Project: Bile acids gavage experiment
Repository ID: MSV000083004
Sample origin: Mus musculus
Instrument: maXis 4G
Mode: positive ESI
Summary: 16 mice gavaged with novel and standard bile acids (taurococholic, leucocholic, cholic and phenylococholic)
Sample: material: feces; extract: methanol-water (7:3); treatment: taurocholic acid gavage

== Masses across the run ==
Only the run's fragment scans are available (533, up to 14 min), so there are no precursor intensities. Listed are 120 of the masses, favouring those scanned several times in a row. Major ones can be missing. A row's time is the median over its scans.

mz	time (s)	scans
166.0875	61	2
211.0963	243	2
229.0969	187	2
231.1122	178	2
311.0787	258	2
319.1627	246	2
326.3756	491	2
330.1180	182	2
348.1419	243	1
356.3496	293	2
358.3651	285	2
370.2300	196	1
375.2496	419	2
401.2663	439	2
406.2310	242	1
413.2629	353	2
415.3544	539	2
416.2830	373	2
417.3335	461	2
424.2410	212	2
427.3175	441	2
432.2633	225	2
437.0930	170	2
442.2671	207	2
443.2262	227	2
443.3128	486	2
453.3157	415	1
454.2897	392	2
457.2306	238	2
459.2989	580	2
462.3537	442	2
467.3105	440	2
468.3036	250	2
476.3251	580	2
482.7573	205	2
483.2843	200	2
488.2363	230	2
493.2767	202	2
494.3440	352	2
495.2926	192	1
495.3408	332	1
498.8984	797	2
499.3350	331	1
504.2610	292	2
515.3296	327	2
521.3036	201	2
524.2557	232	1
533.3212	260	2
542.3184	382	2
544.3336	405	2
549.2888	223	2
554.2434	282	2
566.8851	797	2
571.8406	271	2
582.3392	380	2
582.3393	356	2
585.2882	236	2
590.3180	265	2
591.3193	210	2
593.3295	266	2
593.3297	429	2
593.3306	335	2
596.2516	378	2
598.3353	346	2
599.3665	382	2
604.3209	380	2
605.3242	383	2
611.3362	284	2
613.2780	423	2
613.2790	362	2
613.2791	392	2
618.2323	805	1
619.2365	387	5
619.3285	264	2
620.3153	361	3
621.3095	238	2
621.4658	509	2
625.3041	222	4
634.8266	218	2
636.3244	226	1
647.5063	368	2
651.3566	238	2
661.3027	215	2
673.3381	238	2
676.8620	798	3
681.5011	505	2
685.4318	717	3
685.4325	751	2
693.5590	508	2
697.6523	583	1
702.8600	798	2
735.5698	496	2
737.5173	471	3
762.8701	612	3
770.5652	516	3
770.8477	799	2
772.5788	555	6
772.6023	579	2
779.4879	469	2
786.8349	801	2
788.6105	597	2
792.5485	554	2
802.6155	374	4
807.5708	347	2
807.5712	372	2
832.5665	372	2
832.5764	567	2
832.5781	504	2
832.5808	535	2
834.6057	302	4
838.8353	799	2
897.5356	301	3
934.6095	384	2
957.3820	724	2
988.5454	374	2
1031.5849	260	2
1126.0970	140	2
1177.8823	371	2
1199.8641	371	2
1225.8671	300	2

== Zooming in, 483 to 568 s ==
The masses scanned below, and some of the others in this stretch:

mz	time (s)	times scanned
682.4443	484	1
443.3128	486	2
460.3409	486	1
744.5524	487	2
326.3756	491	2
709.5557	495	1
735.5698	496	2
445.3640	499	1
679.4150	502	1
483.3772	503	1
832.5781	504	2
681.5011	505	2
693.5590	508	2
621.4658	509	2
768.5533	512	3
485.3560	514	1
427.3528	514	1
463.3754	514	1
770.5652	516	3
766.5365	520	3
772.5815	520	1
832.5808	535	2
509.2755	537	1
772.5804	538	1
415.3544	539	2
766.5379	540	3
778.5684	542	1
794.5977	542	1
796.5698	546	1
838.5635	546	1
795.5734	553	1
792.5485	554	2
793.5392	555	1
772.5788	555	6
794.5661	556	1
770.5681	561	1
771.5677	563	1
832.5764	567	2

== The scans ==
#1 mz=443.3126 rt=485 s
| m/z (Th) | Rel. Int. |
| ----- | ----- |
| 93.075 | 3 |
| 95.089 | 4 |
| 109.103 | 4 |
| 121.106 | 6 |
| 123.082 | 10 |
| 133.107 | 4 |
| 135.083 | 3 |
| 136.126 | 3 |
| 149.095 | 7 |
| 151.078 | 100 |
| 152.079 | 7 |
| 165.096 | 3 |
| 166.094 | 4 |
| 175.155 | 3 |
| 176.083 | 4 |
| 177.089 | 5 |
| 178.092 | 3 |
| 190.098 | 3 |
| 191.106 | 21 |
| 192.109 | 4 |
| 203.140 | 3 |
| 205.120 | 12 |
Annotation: Ion formula probably C28H43O4+. A better scan would help confirm this. Much of the strong signal is not assigned to this ion.

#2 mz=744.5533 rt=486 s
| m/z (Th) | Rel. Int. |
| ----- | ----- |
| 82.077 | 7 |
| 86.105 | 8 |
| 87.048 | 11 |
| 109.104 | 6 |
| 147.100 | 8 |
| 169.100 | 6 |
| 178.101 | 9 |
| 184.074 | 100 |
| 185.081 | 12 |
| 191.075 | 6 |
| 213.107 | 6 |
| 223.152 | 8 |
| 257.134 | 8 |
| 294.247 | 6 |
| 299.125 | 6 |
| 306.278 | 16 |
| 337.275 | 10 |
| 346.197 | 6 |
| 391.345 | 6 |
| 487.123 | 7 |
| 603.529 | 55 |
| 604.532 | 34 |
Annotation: Ion formula probably C41H79NO8P+. Likely class: Glycerophospholipids.
Annotated peaks:
169.100 C6H18O3P+
184.074 C5H15NO4P+
185.081 C9H13O4+
257.134 C20H17+
299.125 C11H24O7P+
306.278 C20H36NO+
337.275 C21H37O3+
346.197 C13H33NO7P+
604.532 C38H70NO4+ (loss of C3H9O4P)

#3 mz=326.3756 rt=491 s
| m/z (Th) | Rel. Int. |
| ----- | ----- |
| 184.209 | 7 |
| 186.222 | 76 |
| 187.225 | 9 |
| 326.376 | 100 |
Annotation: [M]+ of C22H48N: Didecyl-dimethylammonium, CCCCCCCCCC[N+](C)(C)CCCCCCCCCC, or an isomer much like it. Likely class: Organonitrogen compounds.
Annotated peaks:
186.222 C12H28N+ (loss of C10H20)
326.376 C22H48N+ precursor

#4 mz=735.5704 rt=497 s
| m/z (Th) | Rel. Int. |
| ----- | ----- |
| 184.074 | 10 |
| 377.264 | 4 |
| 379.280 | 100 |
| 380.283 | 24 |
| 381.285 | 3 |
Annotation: Composition C42H80NaO8+; not identified further. Likely class: Glycerolipids.
Annotated peaks:
377.264 C21H38NaO4+
379.280 C21H40NaO4+

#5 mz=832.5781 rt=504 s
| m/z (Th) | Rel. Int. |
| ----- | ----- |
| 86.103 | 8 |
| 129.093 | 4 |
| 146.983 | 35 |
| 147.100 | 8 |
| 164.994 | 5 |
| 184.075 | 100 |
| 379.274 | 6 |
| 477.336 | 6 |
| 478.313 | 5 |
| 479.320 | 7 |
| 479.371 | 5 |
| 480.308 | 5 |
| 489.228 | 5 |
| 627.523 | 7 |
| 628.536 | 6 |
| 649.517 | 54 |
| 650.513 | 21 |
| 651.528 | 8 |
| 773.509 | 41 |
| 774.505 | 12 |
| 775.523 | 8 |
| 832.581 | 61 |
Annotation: Ion formula probably C46H84NNaO8P+. Likely class: Glycerophospholipids.
Annotated peaks:
164.994 C2H7NaO5P+
773.509 C43H75NaO8P+ (loss of C3H9N)
774.505 C42H74NNaO8P+ (loss of C4H10)
775.523 C43H77NaO8P+ (loss of C3H7N)
832.581 C46H84NNaO8P+ precursor

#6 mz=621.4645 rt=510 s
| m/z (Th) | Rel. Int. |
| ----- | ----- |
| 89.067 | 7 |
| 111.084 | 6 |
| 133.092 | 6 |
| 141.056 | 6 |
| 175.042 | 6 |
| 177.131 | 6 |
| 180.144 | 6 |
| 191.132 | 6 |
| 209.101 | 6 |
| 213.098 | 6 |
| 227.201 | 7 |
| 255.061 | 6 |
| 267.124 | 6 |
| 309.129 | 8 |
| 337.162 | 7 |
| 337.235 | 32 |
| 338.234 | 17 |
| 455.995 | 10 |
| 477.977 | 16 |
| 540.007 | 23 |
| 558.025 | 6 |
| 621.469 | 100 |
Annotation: Ion formula probably C35H66NaO7+. A better scan would help confirm this.

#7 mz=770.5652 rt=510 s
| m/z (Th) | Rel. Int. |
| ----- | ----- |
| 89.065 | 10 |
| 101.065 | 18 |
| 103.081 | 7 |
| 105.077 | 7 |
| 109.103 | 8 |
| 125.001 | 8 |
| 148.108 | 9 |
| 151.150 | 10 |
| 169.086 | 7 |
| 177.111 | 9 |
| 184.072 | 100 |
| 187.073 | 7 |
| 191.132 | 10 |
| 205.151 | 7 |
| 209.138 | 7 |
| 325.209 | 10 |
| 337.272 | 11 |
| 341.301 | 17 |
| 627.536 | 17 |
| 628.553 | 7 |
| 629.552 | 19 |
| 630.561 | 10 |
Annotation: Composition C43H81NO8P+; not identified further. Likely class: Glycerophospholipids.
Annotated peaks:
125.001 C2H6O4P+
169.086 C9H13O3+
187.073 C5H16O5P+
209.138 C9H21O5+
337.272 C21H37O3+
627.536 C41H71O4+
629.552 C41H73O4+ (loss of C2H8NO4P)
630.561 C37H77NO4P+ (loss of C6H4O4)

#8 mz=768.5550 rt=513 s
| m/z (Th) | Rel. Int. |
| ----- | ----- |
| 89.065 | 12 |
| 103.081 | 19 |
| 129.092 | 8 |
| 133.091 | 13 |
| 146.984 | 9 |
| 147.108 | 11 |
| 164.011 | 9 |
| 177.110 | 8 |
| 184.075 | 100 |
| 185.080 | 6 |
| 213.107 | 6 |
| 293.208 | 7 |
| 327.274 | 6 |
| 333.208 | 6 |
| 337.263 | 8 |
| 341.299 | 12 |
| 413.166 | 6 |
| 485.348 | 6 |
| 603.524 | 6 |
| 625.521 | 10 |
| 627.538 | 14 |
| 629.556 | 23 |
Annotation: Ion formula probably C43H79NO8P+. Likely class: Glycerophospholipids. A better scan would help confirm this.
Annotated peaks:
129.092 C7H13O2+
146.984 C4H4O4P+
164.011 C4H7NO4P+
184.075 C12H10NO+
333.208 C20H29O4+
627.538 C41H71O4+ (loss of C2H8NO4P)
629.556 C41H73O4+ (loss of C2H6NO4P)

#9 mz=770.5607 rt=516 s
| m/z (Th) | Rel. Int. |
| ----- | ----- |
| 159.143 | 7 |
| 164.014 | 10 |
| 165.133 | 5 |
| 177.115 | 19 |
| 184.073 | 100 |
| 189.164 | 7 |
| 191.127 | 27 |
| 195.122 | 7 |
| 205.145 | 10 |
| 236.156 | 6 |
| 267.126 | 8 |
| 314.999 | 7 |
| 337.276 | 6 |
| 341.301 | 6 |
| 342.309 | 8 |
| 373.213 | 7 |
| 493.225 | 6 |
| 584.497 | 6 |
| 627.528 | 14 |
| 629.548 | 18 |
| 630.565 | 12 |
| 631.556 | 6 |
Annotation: Ion formula probably C43H81NO8P+. Likely class: Glycerophospholipids.
Annotated peaks:
184.073 C5H15NO4P+
189.164 C14H21+
191.127 C9H19O4+
195.122 C8H19O5+
205.145 C10H21O4+
337.276 C21H37O3+
373.213 C19H34O5P+
629.548 C41H73O4+ (loss of C2H8NO4P)

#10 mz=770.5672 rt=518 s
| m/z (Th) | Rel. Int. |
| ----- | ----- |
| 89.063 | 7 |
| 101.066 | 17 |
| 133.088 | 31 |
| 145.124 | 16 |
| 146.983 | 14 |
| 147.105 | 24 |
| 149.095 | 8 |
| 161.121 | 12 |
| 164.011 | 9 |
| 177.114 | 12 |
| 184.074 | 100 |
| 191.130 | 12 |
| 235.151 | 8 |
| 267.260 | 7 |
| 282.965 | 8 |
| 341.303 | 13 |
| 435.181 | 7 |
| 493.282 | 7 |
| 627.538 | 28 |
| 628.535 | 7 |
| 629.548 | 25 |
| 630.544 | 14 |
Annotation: Ion formula probably C43H81NO8P+. Likely class: Glycerophospholipids.
Annotated peaks:
147.105 C10H13N+•
149.095 C10H13O+
161.121 C11H15N+•
164.011 C4H7NO4P+
184.074 C5H15NO4P+
191.130 C12H17NO+•
341.303 C21H41O3+
627.538 C41H71O4+
629.548 C41H73O4+ (loss of C2H8NO4P)

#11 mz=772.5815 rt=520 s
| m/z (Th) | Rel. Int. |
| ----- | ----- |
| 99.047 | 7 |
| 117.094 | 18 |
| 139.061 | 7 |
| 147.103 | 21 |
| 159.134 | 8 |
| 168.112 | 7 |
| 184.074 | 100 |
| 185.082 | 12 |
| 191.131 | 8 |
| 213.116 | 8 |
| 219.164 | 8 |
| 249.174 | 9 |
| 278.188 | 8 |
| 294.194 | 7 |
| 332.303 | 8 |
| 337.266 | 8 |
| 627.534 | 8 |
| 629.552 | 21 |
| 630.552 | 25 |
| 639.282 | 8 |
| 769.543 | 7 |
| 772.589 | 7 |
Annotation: Ion formula probably C43H83NO8P+. Likely class: Glycerophospholipids.
Annotated peaks:
139.061 C4H11O5+
147.103 C10H13N+•
184.074 C5H15NO4P+
185.082 C9H13O4+
278.188 C13H29NO3P+
627.534 C41H71O4+
629.552 C41H73O4+
772.589 C43H83NO8P+ precursor

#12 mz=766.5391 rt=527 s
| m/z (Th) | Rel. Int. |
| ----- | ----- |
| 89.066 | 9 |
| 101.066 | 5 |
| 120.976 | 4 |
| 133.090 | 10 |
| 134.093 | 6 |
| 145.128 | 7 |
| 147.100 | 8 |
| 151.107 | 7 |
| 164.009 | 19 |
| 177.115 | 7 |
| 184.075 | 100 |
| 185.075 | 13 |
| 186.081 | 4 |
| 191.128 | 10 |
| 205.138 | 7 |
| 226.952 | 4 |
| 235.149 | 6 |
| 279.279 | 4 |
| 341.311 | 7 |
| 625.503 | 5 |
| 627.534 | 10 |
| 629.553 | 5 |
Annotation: Ion formula probably C43H77NO8P+. A better scan would help confirm this.
Annotated peaks:
184.075 C12H10NO+
191.128 C9H19O4+
235.149 C18H19+
627.534 C41H71O4+ (loss of C2H6NO4P)
629.553 C41H73O4+ (loss of C2H4NO4P)

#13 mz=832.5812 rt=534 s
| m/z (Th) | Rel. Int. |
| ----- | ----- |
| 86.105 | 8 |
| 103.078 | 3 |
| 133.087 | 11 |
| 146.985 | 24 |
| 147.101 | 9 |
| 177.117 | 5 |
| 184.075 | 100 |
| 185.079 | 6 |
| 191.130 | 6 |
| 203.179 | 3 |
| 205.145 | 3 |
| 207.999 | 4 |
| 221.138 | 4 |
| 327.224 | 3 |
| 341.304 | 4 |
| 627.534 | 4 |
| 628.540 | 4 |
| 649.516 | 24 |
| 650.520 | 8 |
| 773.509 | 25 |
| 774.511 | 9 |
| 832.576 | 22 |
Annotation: Ion formula probably C46H84NNaO8P+. Likely class: Glycerophospholipids.
Annotated peaks:
146.985 C4H4O4P+
147.101 C7H15O3+
184.075 C12H10NO+
773.509 C43H75NaO8P+ (loss of C3H9N)
832.576 C46H84NNaO8P+ precursor

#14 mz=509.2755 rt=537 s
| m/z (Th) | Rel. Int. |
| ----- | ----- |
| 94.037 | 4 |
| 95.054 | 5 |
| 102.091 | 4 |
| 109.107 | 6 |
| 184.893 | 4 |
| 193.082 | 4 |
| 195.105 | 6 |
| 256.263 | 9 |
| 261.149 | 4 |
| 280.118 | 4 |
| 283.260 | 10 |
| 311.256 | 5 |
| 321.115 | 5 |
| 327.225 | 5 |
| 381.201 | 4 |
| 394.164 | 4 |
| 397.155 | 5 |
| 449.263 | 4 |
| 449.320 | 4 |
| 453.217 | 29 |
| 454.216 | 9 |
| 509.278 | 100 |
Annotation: Ion formula probably C31H38N2NaO3+. Another ion of the same compound would help confirm this.

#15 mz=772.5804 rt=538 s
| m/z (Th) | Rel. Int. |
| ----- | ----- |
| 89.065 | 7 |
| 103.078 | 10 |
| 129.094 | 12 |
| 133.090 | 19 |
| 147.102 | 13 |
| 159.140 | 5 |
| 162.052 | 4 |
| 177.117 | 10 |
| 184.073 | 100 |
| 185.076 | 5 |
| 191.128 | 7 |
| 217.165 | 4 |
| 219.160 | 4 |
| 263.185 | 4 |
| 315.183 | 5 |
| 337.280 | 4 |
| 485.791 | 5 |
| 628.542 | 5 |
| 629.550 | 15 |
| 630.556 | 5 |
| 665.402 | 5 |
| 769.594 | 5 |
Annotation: Ion formula probably C43H83NO8P+. Likely class: Glycerophospholipids.
Annotated peaks:
133.090 C9H11N+•
147.102 C7H15O3+
184.073 C5H15NO4P+
191.128 C9H19O4+
628.542 C37H75NO4P+ (loss of C6H8O4)
629.550 C41H73O4+

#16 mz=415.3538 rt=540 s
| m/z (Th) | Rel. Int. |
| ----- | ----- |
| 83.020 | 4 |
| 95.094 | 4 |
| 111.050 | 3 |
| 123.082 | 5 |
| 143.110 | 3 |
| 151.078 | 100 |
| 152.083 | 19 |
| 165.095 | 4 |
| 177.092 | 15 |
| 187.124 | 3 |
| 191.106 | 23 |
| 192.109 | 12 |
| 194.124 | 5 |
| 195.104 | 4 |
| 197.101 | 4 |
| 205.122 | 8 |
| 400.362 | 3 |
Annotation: Ion formula probably C28H47O2+. A better scan would help confirm this. Much of the strong signal is not assigned to this ion.

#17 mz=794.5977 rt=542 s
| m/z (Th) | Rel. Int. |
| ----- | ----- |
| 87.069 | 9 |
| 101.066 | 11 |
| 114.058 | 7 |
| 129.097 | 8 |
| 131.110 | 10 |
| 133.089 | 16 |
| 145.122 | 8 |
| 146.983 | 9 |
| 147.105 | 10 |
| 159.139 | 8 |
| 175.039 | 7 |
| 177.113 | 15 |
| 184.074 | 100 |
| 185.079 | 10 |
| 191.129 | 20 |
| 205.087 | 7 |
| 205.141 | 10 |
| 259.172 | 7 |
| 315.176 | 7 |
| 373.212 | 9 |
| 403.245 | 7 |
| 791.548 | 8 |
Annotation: A weak lead: LPC 38:5, C46H84NO7P, [M+H]+.
Annotated peaks:
133.089 C9H11N+•
145.122 C8H17O2+
146.983 C4H4O4P+
159.139 C9H19O2+
175.039 C10H7O3+
184.074 C5H15NO4P+
191.129 C9H19O4+
205.087 C12H13O3+
315.176 C23H23O+
373.212 C19H34O5P+

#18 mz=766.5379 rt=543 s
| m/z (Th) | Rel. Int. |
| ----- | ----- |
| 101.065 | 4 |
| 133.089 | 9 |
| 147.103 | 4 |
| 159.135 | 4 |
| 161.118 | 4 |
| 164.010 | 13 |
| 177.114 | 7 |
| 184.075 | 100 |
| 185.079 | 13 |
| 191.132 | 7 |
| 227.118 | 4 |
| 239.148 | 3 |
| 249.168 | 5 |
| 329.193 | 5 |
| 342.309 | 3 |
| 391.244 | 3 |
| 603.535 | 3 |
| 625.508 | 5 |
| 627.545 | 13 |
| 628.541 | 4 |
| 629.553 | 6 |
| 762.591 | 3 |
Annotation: A weak lead: PE 38:5, C43H76NO8P, [M+H]+. A better scan would help confirm this.
Annotated peaks:
164.010 C4H7NO4P+
329.193 C24H25O+
629.553 C41H73O4+ (loss of C2H4NO4P)

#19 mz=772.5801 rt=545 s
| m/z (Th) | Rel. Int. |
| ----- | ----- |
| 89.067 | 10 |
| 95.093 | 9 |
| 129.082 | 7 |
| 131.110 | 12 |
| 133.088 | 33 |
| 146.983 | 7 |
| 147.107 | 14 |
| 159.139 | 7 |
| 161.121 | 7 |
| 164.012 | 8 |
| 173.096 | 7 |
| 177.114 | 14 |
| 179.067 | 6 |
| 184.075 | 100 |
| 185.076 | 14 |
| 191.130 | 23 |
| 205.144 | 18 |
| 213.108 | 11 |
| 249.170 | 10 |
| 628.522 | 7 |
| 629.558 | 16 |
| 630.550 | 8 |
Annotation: Ion formula probably C43H83NO8P+.
Annotated peaks:
159.139 C9H19O2+
164.012 C4H7NO4P+
173.096 C12H13O+
191.130 C12H17NO+•
205.144 C10H21O4+
249.170 C12H25O5+

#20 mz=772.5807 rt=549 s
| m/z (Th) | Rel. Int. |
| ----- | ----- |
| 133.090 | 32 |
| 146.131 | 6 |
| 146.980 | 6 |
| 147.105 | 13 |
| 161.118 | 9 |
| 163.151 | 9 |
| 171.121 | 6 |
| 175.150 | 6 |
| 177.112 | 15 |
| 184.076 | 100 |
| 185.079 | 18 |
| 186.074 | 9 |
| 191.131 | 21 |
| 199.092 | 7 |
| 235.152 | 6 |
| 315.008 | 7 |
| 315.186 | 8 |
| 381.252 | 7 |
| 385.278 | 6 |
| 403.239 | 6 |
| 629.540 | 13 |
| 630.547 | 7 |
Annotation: Ion C43H83NO8P+, likely [M+H]+ of C43H82NO8P; structure open. Likely class: Glycerophospholipids.
Annotated peaks:
133.090 C9H11N+•
147.105 C10H13N+•
161.118 C8H17O3+
184.076 C12H10NO+
191.131 C12H17NO+•
403.239 C24H36O3P+
630.547 C40H72NO4+

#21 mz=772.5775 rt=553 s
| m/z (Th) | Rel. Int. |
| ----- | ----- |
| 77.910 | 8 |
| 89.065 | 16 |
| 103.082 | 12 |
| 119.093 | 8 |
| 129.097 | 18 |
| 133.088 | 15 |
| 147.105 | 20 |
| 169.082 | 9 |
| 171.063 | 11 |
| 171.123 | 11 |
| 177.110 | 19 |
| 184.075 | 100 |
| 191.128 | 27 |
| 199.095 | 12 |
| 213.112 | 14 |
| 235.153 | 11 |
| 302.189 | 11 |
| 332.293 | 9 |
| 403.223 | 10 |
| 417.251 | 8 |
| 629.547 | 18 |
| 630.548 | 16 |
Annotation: Ion formula probably C43H83NO8P+.
Annotated peaks:
147.105 C10H13N+•
184.075 C12H10NO+
191.128 C9H19O4+
213.112 C11H17O4+
235.153 C11H23O5+
332.293 C22H38NO+
403.223 C20H36O6P+
630.548 C40H72NO4+

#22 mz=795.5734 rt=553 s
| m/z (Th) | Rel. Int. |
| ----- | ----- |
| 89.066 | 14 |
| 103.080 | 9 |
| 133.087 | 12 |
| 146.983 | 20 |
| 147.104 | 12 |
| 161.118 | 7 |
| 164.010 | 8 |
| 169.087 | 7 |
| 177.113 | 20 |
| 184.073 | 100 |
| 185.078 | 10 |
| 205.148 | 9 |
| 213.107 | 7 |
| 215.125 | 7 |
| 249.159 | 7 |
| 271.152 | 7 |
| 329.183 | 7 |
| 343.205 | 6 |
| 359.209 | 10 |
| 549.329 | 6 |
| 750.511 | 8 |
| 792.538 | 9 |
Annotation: Ion formula probably C45H81NO8P+.

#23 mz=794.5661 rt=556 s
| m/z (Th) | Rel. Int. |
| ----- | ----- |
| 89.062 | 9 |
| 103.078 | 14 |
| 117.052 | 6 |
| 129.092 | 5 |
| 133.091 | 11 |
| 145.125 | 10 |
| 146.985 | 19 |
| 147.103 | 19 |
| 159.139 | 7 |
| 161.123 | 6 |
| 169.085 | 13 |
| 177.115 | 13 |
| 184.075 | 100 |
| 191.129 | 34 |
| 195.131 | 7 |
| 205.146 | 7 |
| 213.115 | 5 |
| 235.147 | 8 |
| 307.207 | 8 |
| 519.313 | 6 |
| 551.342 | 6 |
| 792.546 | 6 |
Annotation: Appears at about the same time as scan 20, and the two masses fit one molecule, C43H82NO8P, as [M+H]+ there and [M+Na]+ here. Going by this scan only: Ion C45H81NO8P+, likely [M+H]+ of C45H80NO8P; structure open. Likely class: Glycerophospholipids.
Annotated peaks:
129.092 C7H13O2+
146.985 C4H4O4P+
159.139 C9H19O2+
169.085 C9H13O3+
191.129 C9H19O4+
307.207 C22H27O+

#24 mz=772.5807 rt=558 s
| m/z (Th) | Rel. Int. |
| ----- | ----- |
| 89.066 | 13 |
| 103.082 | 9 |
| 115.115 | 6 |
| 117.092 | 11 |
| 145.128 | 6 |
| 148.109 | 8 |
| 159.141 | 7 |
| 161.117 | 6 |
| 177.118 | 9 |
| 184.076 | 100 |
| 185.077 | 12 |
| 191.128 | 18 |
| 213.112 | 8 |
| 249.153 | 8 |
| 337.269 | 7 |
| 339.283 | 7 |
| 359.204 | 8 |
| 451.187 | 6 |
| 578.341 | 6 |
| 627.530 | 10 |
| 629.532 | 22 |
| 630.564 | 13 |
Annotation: Ion formula probably C43H83NO8P+.
Annotated peaks:
117.092 C6H13O2+
161.117 C8H17O3+
184.076 C12H10NO+
191.128 C9H19O4+
213.112 C11H17O4+
359.204 C25H27O2+

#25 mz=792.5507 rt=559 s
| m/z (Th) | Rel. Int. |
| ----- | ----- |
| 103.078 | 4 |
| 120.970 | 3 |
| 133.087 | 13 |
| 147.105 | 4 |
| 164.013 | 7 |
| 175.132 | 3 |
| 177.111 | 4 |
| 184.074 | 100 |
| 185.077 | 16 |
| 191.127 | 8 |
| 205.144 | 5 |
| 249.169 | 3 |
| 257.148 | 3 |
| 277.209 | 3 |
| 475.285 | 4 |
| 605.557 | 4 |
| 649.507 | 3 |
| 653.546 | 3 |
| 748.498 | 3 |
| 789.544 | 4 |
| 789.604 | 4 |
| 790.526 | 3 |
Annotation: Ion formula probably C45H79NO8P+.
Annotated peaks:
184.074 C5H15NO4P+
191.127 C9H19O4+
205.144 C10H21O4+

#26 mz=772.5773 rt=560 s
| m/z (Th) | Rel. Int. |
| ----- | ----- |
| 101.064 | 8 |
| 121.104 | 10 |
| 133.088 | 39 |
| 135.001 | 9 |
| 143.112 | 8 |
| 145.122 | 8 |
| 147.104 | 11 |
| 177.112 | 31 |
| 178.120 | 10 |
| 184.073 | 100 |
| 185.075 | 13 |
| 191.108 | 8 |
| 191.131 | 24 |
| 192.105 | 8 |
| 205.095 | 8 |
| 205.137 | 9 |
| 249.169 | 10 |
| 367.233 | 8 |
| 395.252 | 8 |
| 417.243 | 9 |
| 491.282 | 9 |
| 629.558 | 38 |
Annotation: Ion formula probably C43H83NO8P+.
Annotated peaks:
145.122 C8H17O2+
147.104 C10H13N+•
184.073 C5H15NO4P+
191.108 C12H15O2+
191.131 C12H17NO+•
249.169 C12H25O5+

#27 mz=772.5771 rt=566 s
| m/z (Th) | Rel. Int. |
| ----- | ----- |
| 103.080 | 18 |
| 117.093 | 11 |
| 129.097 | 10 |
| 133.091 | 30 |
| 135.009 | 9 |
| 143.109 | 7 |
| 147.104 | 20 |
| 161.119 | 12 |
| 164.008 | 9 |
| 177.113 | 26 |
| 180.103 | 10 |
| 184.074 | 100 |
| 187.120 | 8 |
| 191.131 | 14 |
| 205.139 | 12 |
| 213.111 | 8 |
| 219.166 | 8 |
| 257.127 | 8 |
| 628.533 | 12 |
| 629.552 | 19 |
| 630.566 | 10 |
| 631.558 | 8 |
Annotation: Ion formula probably C43H83NO8P+.
Annotated peaks:
147.104 C10H13N+•
161.119 C8H17O3+
180.103 C10H14NO2+
184.074 C5H15NO4P+
191.131 C12H17NO+•
213.111 C11H17O4+
628.533 C40H70NO4+
629.552 C41H73O4+

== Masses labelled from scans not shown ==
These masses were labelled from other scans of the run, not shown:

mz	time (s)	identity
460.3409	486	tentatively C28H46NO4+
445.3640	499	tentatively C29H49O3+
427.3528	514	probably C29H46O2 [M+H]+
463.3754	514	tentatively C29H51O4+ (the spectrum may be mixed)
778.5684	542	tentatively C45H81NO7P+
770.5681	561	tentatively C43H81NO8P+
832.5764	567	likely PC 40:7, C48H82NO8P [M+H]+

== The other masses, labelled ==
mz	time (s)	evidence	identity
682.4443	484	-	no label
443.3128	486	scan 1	tentatively C28H43O4+ (the spectrum may be mixed)
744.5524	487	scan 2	tentatively C41H79NO8P+
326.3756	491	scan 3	Didecyl-dimethylammonium or an isomer, C22H48N [M]+, usually a lab contaminant
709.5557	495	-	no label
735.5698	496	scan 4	C42H80NaO8+
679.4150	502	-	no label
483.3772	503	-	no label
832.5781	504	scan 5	tentatively C46H84NNaO8P+
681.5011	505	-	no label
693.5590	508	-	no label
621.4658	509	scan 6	tentatively C35H66NaO7+
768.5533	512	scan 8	tentatively C43H79NO8P+
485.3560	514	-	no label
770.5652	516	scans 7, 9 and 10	C43H81NO8P+
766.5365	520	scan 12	tentatively C43H77NO8P+
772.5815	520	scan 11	tentatively C43H83NO8P+
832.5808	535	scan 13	tentatively C46H84NNaO8P+
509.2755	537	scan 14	tentatively C31H38N2NaO3+
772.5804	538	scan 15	tentatively C43H83NO8P+
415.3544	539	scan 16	tentatively C28H47O2+ (the spectrum may be mixed)
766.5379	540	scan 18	tentatively PE 38:5, C43H76NO8P [M+H]+
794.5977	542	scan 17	tentatively LPC 38:5, C46H84NO7P [M+H]+
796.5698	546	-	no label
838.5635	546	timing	probably [M+2Na-H]+ of the molecule that gives 794.5977 (tentatively LPC 38:5)
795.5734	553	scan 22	perhaps an isotope peak of C45H81NO8P+
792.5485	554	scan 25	tentatively C45H79NO8P+
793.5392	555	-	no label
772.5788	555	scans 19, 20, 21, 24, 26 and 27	probably C43H82NO8P [M+H]+
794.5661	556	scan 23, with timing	probably C45H80NO8P [M+H]+, though it may just be [M+Na]+ of the molecule that gives 772.5788 (C43H82NO8P)
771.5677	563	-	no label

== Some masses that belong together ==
- At 542 s, 2 masses probably come from one molecule, tentatively LPC 38:5 (C46H84NO7P): 794.5977 [M+H]+ and 838.5635 [M+2Na-H]+.